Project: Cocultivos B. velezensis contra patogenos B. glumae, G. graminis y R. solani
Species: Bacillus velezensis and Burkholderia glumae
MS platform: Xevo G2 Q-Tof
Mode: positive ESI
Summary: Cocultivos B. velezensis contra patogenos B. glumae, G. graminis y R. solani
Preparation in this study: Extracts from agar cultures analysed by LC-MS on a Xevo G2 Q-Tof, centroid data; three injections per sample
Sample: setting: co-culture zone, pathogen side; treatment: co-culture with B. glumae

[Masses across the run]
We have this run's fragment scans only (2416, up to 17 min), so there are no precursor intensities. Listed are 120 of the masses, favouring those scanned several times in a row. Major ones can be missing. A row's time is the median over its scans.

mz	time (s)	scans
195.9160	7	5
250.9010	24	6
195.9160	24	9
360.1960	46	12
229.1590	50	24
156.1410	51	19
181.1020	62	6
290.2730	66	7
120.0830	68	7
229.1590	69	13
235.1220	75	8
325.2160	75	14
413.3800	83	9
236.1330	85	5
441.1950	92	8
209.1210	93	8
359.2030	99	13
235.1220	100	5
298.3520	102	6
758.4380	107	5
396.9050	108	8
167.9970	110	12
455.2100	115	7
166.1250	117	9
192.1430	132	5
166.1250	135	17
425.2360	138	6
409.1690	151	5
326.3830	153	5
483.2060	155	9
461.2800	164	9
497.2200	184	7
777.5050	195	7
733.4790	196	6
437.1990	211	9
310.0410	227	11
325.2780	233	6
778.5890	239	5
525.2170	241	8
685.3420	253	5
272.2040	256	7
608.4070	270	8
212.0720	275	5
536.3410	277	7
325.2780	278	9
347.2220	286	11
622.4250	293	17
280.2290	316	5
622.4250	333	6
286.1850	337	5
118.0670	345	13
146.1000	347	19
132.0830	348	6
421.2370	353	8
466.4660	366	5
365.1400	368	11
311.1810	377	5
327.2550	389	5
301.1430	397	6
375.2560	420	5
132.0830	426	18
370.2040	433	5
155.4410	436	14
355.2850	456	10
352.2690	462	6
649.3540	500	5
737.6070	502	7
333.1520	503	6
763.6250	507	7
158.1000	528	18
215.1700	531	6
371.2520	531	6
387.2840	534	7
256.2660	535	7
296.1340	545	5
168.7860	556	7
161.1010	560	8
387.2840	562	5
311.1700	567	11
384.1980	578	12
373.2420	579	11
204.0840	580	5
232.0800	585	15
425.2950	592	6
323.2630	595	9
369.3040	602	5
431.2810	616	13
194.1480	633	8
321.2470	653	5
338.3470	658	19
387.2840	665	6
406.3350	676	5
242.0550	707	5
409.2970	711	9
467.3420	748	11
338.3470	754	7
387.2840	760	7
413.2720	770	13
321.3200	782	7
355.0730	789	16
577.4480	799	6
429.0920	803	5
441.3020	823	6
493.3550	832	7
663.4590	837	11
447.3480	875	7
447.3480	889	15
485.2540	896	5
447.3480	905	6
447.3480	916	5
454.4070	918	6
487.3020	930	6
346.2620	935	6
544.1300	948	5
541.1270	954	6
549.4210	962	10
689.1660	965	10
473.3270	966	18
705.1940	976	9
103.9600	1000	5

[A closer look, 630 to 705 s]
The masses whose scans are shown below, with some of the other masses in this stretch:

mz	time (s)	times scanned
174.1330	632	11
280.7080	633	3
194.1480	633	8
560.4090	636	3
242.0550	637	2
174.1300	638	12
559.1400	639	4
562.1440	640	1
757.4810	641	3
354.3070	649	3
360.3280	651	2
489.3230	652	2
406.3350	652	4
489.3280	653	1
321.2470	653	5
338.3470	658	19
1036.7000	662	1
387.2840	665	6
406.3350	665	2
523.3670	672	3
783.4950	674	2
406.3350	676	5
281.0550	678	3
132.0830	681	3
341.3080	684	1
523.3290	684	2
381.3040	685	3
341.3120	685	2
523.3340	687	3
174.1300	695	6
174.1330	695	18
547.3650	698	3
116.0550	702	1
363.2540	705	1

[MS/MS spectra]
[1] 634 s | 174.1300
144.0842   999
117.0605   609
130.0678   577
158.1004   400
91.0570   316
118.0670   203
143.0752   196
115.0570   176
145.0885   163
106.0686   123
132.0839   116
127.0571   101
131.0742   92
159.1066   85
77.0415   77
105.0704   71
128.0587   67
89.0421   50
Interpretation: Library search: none. No confident formula. Neutral losses: C4H8 to 118.0670, C3H9N to 115.0570. By mass alone: 105.0704 C8H9+.

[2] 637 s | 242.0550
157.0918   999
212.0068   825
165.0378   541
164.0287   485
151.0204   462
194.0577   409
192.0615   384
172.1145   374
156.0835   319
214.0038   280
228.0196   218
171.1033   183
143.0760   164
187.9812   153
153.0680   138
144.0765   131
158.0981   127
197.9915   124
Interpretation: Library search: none. No confident formula. Neutral losses: H3PO4 to 144.0765.

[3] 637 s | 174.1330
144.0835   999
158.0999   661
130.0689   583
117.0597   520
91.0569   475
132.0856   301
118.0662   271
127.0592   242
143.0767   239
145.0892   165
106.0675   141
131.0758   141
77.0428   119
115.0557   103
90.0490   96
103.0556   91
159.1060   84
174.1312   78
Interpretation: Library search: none. No confident formula. Neutral losses: C3H6 to 132.0856.

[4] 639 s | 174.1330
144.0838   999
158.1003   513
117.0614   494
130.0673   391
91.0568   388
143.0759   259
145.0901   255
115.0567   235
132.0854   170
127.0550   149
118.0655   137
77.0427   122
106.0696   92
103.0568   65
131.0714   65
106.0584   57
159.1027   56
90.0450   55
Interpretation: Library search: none. No confident formula. Neutral losses: C3H6 to 132.0854.

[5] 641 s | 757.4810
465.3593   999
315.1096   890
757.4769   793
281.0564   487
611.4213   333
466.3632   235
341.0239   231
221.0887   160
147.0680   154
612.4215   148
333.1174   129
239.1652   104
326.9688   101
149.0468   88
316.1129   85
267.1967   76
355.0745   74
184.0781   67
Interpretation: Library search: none. No confident formula. Neutral losses: C6H10O4 to 611.4213. By mass alone: 149.0468 C6H5N4O+.

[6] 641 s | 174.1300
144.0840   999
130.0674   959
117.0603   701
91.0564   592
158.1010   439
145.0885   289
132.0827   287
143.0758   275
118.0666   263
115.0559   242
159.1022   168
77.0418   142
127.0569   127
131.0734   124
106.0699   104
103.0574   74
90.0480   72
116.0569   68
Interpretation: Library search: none. No confident formula. Neutral losses: C3H6 to 132.0827, C3H9N to 115.0559.

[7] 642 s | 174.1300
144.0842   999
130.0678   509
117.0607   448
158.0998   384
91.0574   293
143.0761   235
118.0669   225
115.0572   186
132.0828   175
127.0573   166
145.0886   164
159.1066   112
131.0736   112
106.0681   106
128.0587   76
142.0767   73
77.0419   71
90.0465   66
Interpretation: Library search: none. No confident formula. Neutral losses: C3H6 to 132.0828, C4H8 to 118.0669.

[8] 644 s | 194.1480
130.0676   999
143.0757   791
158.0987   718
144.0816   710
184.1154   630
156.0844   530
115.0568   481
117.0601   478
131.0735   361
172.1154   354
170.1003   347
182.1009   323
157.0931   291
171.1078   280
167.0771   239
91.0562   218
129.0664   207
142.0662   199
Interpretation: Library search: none. No confident formula.

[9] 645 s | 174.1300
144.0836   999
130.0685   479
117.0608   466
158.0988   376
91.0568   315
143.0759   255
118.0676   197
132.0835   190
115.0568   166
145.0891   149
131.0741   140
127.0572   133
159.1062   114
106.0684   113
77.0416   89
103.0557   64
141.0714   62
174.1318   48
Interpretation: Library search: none. No confident formula. Neutral losses: C3H6 to 132.0835, C4H8 to 118.0676, C3H9N to 115.0568. By mass alone: 103.0557 C8H7+.

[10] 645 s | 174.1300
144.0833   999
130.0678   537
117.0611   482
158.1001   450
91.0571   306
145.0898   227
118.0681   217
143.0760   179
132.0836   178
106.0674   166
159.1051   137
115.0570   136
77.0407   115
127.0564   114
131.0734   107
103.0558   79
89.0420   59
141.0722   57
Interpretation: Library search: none. No confident formula. Neutral losses: C3H6 to 132.0836, C3H9N to 115.0570, C5H8 to 106.0674.

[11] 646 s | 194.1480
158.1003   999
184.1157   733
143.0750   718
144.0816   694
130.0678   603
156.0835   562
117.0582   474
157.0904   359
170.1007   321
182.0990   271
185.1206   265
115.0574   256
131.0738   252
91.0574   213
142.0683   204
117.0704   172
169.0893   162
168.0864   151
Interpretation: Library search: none. No confident formula.

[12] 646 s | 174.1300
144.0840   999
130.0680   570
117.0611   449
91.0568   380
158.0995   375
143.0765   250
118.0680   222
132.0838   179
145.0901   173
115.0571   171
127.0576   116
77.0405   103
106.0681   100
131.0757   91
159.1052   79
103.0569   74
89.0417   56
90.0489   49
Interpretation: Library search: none. No confident formula. Neutral losses: C4H8 to 118.0680, C3H9N to 115.0571.

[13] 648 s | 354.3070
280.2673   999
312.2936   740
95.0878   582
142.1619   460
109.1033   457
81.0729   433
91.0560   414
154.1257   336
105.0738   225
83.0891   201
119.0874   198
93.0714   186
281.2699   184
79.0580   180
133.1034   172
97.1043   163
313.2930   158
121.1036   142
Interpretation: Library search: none. No confident formula.

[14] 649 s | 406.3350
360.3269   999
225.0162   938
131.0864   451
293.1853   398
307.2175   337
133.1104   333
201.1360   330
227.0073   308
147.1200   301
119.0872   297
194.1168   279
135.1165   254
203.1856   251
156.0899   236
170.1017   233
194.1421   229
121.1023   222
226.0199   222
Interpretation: Ion C25H44NO3+, likely [M+H]+ of C25H43NO3; structure open. Some main peaks are unassigned, so the spectrum may be mixed.

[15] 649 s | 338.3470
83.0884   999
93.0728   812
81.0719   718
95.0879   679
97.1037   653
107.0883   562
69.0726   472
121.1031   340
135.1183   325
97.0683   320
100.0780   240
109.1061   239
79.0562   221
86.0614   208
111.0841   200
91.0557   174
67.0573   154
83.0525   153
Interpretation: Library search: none. No confident formula. By mass alone: 135.1183 C10H15+, 86.0614 C4H8NO+.

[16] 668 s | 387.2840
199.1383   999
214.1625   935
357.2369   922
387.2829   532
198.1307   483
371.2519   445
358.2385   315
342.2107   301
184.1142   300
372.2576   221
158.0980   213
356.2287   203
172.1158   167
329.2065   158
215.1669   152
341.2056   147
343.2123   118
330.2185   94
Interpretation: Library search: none. No confident formula. By mass alone: 158.0980 C11H12N+.

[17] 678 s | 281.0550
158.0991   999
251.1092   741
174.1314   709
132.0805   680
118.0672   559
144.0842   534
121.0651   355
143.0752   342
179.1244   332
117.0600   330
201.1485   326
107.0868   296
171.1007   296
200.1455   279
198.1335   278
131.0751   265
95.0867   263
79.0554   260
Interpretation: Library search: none. No confident formula. By mass alone: 79.0554 C6H7+.

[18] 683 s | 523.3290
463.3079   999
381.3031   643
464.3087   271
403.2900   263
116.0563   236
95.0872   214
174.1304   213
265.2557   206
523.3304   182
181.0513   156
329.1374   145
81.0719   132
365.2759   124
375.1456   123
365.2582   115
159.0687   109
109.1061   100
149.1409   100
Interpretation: Composition C27H48NaO8+; not identified further. A better scan would help confirm this.

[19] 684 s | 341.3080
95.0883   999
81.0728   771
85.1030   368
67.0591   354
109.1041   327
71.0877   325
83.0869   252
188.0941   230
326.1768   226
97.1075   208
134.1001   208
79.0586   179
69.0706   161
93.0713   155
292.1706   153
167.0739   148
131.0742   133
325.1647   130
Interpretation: Ion formula probably C21H41O3+. Some main peaks are unassigned, so the spectrum may be mixed.

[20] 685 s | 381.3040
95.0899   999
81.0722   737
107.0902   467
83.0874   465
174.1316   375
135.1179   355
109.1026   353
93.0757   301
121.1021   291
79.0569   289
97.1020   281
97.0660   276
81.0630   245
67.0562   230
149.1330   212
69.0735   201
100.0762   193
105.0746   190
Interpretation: Composition C23H41O4+; not identified further. Some main peaks are unassigned, so the spectrum may be mixed.

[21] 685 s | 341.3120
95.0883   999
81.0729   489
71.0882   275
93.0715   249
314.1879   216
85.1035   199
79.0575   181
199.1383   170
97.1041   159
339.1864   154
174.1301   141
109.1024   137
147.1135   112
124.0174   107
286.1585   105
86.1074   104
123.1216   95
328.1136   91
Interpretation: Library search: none. No confident formula. By mass alone: 109.1024 C8H13+.

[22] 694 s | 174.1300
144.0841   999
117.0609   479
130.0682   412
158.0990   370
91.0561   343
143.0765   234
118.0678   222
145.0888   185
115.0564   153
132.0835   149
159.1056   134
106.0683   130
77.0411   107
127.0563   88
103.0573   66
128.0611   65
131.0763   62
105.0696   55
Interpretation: Ion formula probably C12H16N+. Possibly formed in the source. Some main peaks are unassigned, so the spectrum may be mixed.

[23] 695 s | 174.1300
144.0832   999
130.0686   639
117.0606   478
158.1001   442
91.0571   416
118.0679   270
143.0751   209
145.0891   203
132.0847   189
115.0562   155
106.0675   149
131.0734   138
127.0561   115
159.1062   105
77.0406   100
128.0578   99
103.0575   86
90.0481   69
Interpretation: Ion formula probably C12H16N+. Possibly formed in the source. Some main peaks are unassigned, so the spectrum may be mixed.

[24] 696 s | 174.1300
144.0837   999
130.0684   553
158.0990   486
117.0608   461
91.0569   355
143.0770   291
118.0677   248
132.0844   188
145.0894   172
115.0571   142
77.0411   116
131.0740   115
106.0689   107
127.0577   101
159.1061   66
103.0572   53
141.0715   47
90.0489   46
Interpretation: Ion formula probably C12H16N+. Possibly formed in the source. Some main peaks are unassigned, so the spectrum may be mixed.

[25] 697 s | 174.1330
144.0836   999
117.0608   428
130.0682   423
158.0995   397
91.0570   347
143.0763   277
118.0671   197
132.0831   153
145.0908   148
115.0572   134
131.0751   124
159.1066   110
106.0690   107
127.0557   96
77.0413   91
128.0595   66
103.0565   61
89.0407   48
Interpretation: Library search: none. No confident formula. Neutral losses: C5H8 to 106.0690.

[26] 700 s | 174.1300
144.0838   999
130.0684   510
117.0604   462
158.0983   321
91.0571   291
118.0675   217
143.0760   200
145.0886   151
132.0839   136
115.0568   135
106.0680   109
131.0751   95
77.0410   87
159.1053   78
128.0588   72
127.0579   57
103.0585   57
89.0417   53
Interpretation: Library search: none. No confident formula. Neutral losses: C4H8 to 118.0675, C3H9N to 115.0568. By mass alone: 158.0983 C11H12N+.

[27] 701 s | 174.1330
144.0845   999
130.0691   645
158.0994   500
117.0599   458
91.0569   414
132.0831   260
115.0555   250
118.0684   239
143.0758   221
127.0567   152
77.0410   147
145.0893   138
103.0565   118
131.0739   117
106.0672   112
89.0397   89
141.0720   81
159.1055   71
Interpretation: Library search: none. No confident formula.

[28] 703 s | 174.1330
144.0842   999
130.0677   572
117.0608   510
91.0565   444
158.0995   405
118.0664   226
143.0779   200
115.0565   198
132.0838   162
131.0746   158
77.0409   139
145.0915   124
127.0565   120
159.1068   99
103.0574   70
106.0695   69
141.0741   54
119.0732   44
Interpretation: Ion formula probably C9H20NS+. The call may need more than this one scan.

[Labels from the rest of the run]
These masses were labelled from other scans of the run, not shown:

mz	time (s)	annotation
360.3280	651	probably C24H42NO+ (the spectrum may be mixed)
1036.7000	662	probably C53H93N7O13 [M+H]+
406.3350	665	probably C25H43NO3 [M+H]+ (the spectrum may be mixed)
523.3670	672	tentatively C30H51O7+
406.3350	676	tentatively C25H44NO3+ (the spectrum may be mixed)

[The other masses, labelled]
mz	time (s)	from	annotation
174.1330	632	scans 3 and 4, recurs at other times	unassigned (perhaps background, or a peak's tail)
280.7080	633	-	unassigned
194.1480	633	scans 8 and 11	unassigned
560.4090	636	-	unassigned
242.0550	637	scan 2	unassigned
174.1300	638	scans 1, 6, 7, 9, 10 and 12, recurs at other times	unassigned (perhaps background, or a peak's tail)
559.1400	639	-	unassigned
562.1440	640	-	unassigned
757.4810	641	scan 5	unassigned
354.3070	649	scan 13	unassigned
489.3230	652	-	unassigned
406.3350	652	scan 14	probably C25H43NO3 [M+H]+ (the spectrum may be mixed)
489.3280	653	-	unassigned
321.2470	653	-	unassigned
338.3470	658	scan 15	unassigned
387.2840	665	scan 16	unassigned
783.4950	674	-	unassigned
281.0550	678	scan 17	unassigned
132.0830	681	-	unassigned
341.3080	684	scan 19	tentatively C21H41O3+ (the spectrum may be mixed)
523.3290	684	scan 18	probably C27H48NaO8+
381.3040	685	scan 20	probably C23H41O4+ (the spectrum may be mixed)
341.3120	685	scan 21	unassigned
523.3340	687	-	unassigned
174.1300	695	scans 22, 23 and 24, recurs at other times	tentatively C12H16N+ (the spectrum may be mixed) (perhaps background, or a peak's tail)
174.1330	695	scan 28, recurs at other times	tentatively C9H20NS+ (perhaps background, or a peak's tail)
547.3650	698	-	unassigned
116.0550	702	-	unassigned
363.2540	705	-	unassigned